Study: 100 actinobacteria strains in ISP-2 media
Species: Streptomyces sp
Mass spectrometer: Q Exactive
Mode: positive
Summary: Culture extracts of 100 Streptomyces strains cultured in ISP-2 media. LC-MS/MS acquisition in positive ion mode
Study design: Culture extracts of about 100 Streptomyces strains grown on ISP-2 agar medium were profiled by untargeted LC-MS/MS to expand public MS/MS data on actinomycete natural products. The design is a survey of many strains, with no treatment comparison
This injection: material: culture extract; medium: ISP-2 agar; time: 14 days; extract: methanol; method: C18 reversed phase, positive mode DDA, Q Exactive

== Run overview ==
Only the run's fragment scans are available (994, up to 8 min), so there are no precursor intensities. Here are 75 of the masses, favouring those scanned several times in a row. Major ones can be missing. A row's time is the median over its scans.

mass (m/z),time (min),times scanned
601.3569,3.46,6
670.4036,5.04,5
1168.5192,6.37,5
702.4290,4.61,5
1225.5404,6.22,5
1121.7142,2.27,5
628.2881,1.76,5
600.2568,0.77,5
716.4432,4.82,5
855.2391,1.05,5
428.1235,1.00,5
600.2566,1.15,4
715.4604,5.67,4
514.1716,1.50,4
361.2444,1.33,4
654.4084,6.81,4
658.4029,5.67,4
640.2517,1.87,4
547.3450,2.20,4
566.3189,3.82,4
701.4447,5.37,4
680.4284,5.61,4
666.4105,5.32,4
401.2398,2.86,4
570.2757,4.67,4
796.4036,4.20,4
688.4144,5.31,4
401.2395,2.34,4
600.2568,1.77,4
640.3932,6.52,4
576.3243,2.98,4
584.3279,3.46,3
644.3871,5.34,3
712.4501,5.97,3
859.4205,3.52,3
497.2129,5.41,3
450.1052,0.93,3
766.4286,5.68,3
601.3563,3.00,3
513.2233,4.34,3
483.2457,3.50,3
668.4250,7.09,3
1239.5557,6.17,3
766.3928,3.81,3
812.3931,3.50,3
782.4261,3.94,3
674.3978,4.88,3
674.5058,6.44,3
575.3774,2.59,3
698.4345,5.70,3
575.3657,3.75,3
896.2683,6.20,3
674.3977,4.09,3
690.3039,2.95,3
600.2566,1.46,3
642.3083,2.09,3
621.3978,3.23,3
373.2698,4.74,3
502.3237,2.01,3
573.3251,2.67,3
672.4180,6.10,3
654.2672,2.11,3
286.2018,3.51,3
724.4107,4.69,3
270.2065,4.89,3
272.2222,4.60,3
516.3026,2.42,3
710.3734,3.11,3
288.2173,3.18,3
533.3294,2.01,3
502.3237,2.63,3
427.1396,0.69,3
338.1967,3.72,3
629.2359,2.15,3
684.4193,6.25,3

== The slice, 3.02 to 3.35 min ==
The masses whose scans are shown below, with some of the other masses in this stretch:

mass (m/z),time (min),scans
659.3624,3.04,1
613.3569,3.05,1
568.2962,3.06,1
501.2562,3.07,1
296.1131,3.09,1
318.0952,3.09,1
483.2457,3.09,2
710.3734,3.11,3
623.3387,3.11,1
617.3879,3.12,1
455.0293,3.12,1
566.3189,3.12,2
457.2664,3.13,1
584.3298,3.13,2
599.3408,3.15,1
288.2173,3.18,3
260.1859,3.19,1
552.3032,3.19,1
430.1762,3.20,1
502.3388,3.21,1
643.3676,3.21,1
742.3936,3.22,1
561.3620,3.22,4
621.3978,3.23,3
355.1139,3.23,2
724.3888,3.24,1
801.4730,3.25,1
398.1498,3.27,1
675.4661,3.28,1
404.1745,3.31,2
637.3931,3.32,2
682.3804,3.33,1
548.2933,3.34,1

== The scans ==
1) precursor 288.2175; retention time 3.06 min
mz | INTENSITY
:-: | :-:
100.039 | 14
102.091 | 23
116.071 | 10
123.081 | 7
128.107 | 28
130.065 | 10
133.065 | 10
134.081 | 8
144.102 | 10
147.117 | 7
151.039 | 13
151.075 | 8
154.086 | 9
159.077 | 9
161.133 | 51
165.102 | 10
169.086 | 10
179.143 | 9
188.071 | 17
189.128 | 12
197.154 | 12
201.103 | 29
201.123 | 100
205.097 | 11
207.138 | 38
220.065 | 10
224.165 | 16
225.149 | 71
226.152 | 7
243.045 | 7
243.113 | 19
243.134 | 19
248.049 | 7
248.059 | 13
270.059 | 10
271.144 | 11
Best ion formula, uncertain: C15H30NO4+. A better scan would help confirm this. Estimated probability 0.90.
Peak assignments: m/z 123.081 C8H11O+; m/z 133.065 C9H9O+; m/z 147.117 C11H15+; m/z 151.075 C9H11O2+; m/z 154.086 C8H12NO2+; m/z 161.133 C12H17+; m/z 179.143 C12H19O+; m/z 189.128 C13H17O+; m/z 197.154 C12H21O2+ loss of C3H9NO2; m/z 207.138 C13H19O2+; m/z 224.165 C13H22NO2+; m/z 225.149 C13H21O3+

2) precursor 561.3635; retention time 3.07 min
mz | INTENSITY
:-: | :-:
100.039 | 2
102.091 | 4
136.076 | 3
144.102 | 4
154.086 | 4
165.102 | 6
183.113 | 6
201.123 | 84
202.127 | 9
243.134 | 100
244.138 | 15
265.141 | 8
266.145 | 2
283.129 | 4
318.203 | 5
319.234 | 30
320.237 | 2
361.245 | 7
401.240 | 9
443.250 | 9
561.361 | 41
Likely deferoxamine, CC(=O)N(O)CCCCCNC(=O)CCC(=O)N(O)CCCCCNC(=O)CCC(=O)N(O)CCCCCN (C25H48N6O8, [M+H]+). Estimated probability 0.86.
Structure candidates for C25H48N6O8 [M+H]+, most likely first: deferoxamine, CC(=O)N(O)CCCCCNC(=O)CCC(=O)N(O)CCCCCNC(=O)CCC(=O)N(O)CCCCCN, p=86%; not listed, p=14%
Peak assignments: m/z 144.102 C7H14NO2+ from *CCCCCN(O)C(C)=O; m/z 165.102 C9H13N2O+; m/z 183.113 C9H15N2O2+; m/z 243.134 C11H19N2O4+ from *C(=O)CCC(=O)NCCCCCN(O)C(C)=O; m/z 265.141 C11H17N6O2+; m/z 283.129 C13H19N2O5+; m/z 318.203 C14H28N3O5+ from *CCCN(O)C(=O)CCC(=O)NCCCCCN(O)C(C)=O; m/z 319.234 C14H31N4O4+ from *N(O)CCCCCNC(=O)CCC(=O)N(O)CCCCCN; m/z 361.245 C16H33N4O5+; m/z 401.240 C18H33N4O6+; m/z 443.250 C20H35N4O7+; m/z 561.361 C25H49N6O8+ (precursor)

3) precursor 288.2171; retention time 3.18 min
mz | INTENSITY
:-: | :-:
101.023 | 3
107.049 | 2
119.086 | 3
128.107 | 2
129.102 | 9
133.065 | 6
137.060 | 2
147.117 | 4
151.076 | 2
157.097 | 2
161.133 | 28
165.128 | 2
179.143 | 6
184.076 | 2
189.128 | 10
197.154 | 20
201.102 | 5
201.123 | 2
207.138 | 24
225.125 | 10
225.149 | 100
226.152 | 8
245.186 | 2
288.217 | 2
Likely formula C15H26O4 ([M+NH4]+, ion C15H30NO4+). Estimated probability 0.85.
Peak assignments: m/z 133.065 C9H9O+; m/z 147.117 C11H15+; m/z 161.133 C12H17+; m/z 179.143 C12H19O+; m/z 189.128 C13H17O+; m/z 197.154 C12H21O2+ loss of C3H9NO2; m/z 207.138 C13H19O2+; m/z 225.149 C13H21O3+; m/z 288.217 C15H30NO4+ (precursor)

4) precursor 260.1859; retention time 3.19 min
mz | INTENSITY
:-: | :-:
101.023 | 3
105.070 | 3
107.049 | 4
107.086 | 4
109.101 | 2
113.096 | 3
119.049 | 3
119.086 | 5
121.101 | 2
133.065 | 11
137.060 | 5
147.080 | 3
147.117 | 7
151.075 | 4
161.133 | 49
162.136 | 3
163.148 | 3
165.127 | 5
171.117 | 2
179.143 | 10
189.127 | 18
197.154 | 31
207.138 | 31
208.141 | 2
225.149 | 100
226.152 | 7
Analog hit: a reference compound | CCCCCCC(O)CC=CC(=O)O | [M+CH3CN+H]+ | delta +18.0106 | +H2O. That gives C13H26NO4+. The link is tentative.
Peak assignments: m/z 105.070 C8H9+; m/z 107.049 C7H7O+; m/z 107.086 C8H11+; m/z 109.101 C8H13+; m/z 113.096 C7H13O+; m/z 119.086 C9H11+; m/z 121.101 C9H13+; m/z 133.065 C9H9O+; m/z 137.060 C8H9O2+; m/z 147.080 C10H11O+; m/z 147.117 C11H15+; m/z 161.133 C12H17+; m/z 165.127 C11H17O+; m/z 171.117 C13H15+; m/z 179.143 C12H19O+; m/z 189.127 C13H17O+; m/z 197.154 C12H21O2+ loss of CH5NO2; m/z 207.138 C13H19O2+ loss of 2 H2O + NH3; m/z 225.149 C13H21O3+ loss of H2O + NH3

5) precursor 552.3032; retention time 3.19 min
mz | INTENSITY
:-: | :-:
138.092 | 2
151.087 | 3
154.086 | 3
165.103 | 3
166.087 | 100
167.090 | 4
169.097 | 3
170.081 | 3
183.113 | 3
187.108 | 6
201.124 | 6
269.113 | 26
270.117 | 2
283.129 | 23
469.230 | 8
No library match. No confident formula. By mass alone: 166.087 C9H12NO2+.

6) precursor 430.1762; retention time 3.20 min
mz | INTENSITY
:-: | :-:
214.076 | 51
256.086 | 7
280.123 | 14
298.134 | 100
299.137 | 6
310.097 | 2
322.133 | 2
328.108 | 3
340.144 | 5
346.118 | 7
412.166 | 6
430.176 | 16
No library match. No confident formula. Precursor loses C5H8O4 to 298.134.

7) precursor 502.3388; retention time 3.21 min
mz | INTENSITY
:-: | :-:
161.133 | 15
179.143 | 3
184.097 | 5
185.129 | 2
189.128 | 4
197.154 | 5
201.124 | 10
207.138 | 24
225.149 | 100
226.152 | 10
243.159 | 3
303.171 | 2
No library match. No confident formula. By mass alone: 161.133 C12H17+.

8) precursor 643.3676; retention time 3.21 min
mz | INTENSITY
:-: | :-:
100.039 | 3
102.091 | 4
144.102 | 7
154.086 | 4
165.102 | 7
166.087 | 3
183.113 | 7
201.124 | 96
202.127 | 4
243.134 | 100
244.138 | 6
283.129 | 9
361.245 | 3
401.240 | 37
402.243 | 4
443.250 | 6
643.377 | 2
Best formula C29H50N6O10 as [M+H]+; not identified further.
Peak assignments: m/z 144.102 C7H14NO2+; m/z 165.102 C9H13N2O+; m/z 183.113 C9H15N2O2+; m/z 243.134 C11H19N2O4+; m/z 283.129 C13H19N2O5+; m/z 401.240 C18H33N4O6+; m/z 443.250 C20H35N4O7+

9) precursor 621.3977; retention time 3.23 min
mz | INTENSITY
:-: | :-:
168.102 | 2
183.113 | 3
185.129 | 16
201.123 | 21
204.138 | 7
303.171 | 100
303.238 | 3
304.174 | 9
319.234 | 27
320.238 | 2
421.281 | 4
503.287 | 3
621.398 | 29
Likely formula C31H52N6O7 ([M+H]+, ion C31H53N6O7+). Estimated probability 0.91. Likely class: Benzene and substituted derivatives.
Peak assignments: m/z 185.129 C9H17N2O2+; m/z 204.138 C13H18NO+; m/z 303.171 C17H23N2O3+; m/z 319.234 C14H31N4O4+; m/z 421.281 C22H37N4O4+; m/z 621.398 C31H53N6O7+ (precursor)

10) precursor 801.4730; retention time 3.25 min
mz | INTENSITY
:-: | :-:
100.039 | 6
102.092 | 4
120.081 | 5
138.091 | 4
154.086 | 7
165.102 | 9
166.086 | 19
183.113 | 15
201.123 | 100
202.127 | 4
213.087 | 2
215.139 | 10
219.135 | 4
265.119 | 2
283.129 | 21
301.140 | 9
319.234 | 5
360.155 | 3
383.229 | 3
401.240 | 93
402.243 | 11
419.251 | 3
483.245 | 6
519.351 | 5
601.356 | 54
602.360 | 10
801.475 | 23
Best ion formula, uncertain: C36H65N8O12+. Estimated probability 0.75.
Peak assignments: m/z 100.039 C4H6NO2+; m/z 120.081 C8H10N+; m/z 138.091 C8H12NO+; m/z 154.086 C8H12NO2+; m/z 165.102 C9H13N2O+; m/z 166.086 C9H12NO2+; m/z 183.113 C9H15N2O2+; m/z 215.139 C10H19N2O3+; m/z 283.129 C13H19N2O5+; m/z 301.140 C13H21N2O6+; m/z 319.234 C14H31N4O4+; m/z 519.351 C23H47N6O7+; m/z 601.356 C27H49N6O9+; m/z 801.475 C36H65N8O12+ (precursor)

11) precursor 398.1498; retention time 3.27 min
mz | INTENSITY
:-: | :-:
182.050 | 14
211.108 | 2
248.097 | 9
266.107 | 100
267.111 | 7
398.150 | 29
Likely 2-Methylthioribosyl-trans-zeatin, CSc1nc(NCC=C(C)CO)c2ncn(C3OC(CO)C(O)C3O)c2n1 (C16H23N5O5S, [M+H]+). Estimated probability 0.70.
Structure candidates for C16H23N5O5S [M+H]+, most likely first: 2-Methylthioribosyl-trans-zeatin, CSc1nc(NCC=C(C)CO)c2ncn(C3OC(CO)C(O)C3O)c2n1, p=70%; not listed, p=30%
Peak assignments: m/z 182.050 C6H8N5S+; m/z 248.097 C11H14N5S+; m/z 266.107 C11H16N5OS+ from *n1cnc2c(NCC=C(C)CO)nc(SC)nc21; m/z 398.150 C16H24N5O5S+ (precursor)

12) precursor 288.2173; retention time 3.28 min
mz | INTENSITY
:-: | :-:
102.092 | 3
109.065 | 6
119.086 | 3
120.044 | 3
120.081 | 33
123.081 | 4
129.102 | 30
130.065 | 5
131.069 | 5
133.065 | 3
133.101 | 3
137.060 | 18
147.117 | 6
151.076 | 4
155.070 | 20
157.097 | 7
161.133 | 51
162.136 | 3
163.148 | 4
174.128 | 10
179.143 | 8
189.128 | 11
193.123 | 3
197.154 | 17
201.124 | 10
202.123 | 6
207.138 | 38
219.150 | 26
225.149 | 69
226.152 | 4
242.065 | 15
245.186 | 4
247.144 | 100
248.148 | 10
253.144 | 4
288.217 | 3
The ion is C15H30NO4+. Estimated probability 0.94.
Peak assignments: m/z 109.065 C7H9O+; m/z 123.081 C8H11O+; m/z 137.060 C8H9O2+; m/z 147.117 C11H15+; m/z 155.070 C8H11O3+; m/z 161.133 C12H17+; m/z 174.128 C12H16N+; m/z 179.143 C12H19O+; m/z 189.128 C13H17O+; m/z 197.154 C12H21O2+ loss of C3H9NO2; m/z 207.138 C13H19O2+; m/z 225.149 C13H21O3+; m/z 288.217 C15H30NO4+ (precursor)

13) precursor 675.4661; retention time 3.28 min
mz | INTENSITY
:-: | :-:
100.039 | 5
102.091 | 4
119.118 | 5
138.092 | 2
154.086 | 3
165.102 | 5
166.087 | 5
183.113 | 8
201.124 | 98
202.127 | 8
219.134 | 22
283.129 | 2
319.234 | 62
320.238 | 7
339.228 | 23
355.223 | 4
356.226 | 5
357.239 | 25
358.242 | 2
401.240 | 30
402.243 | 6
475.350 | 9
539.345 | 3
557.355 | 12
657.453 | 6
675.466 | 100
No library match. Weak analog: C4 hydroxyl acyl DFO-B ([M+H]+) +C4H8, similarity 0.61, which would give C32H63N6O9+. Tentative formulas, best first: C32H63N6O9+, score 0.59. The first would be C32H62N6O9 as [M+H]+. If C32H63N6O9+: fragment formulas: 657.453 C32H61N6O8+, 557.355 C27H49N4O8+, 475.350 C23H47N4O6+, 401.240 C18H33N4O6+, 355.223 C18H31N2O5+, 339.228 C18H31N2O4+, 319.234 C14H31N4O4+, 219.134 C9H19N2O4+, 183.113 C9H15N2O2+, 166.087 C9H12NO2+, 165.102 C9H13N2O+, 119.118 C5H15N2O+, 102.091 C5H12NO+, 100.039 C4H6NO2+.

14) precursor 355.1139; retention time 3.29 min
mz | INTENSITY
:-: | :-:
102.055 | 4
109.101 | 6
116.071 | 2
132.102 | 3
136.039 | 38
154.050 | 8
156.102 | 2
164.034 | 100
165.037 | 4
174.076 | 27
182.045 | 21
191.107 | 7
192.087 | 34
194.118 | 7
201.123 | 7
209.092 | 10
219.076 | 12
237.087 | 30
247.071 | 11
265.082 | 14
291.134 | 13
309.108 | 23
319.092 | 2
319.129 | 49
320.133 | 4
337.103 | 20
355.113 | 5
Likely formula C15H18N2O8 ([M+H]+, ion C15H19N2O8+). Estimated probability 0.96.
Peak assignments: m/z 109.101 C8H13+; m/z 136.039 C7H6NO2+; m/z 154.050 C7H8NO3+; m/z 164.034 C8H6NO3+; m/z 174.076 C7H12NO4+; m/z 182.045 C8H8NO4+; m/z 191.107 C12H15O2+; m/z 192.087 C7H14NO5+; m/z 194.118 C11H16NO2+; m/z 209.092 C10H13N2O3+; m/z 219.076 C11H11N2O3+; m/z 237.087 C11H13N2O4+; m/z 247.071 C12H11N2O4+; m/z 265.082 C12H13N2O5+ loss of C3H6O3; m/z 309.108 C14H17N2O6+ loss of CH2O2; m/z 337.103 C15H17N2O7+ loss of H2O; m/z 355.113 C15H19N2O8+ (precursor)

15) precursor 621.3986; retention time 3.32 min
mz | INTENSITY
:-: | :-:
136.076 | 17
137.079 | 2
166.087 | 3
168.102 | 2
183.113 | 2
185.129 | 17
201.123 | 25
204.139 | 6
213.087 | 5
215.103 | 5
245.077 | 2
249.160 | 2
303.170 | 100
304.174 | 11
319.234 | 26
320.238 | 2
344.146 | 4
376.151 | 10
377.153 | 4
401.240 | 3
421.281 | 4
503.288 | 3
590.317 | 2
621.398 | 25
Likely formula C31H52N6O7 ([M+H]+, ion C31H53N6O7+). Estimated probability 0.88.
Peak assignments: m/z 136.076 C8H10NO+; m/z 185.129 C9H17N2O2+; m/z 204.139 C13H18NO+; m/z 213.087 C9H13N2O4+; m/z 215.103 C9H15N2O4+; m/z 303.170 C17H23N2O3+; m/z 319.234 C14H31N4O4+; m/z 376.151 C18H22N3O6+; m/z 421.281 C22H37N4O4+; m/z 621.398 C31H53N6O7+ (precursor)

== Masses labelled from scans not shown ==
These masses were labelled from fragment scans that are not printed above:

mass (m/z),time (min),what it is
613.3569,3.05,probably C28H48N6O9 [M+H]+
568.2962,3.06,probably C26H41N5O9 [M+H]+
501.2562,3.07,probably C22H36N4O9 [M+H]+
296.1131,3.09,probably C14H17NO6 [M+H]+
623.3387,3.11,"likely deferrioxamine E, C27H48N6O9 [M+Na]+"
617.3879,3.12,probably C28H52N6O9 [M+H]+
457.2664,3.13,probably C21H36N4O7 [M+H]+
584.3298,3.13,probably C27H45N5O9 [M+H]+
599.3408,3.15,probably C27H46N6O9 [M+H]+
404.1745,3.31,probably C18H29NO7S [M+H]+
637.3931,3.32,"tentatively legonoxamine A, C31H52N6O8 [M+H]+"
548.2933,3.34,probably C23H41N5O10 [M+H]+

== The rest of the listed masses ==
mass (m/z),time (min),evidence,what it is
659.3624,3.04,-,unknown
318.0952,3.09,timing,probably [M+Na]+ of the molecule that gives 296.1131 (C14H17NO6)
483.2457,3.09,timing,probably [M+H-H2O]+ of the molecule that gives 501.2562 (C22H36N4O9)
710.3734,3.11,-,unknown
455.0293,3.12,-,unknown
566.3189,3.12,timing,probably [M+H-H2O]+ of the molecule that gives 584.3298 (C27H45N5O9)
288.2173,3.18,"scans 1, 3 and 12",probably C15H26O4 [M+NH4]+
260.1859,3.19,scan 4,C13H26NO4+
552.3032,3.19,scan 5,unknown
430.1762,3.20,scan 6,unknown
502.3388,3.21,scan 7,unknown
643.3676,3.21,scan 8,probably C29H50N6O10 [M+H]+
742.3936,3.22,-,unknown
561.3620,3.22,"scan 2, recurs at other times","likely deferoxamine, C25H48N6O8 [M+H]+ (perhaps background, or a peak's tail)"
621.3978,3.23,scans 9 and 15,probably C31H52N6O7 [M+H]+
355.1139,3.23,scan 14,probably C15H18N2O8 [M+H]+
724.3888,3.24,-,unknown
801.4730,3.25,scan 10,tentatively C36H65N8O12+
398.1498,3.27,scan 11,"likely 2-Methylthioribosyl-trans-zeatin, C16H23N5O5S [M+H]+"
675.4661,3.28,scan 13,unknown
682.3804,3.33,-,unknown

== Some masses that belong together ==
- At 3.07 min, 2 masses probably come from one molecule, C22H36N4O9: 501.2562 [M+H]+ and 483.2457 [M+H-H2O]+.
- At 3.09 min, 2 masses probably come from one molecule, C14H17NO6: 296.1131 [M+H]+ and 318.0952 [M+Na]+.
- At 3.13 min, 2 masses probably come from one molecule, C27H45N5O9: 584.3298 [M+H]+ and 566.3189 [M+H-H2O]+.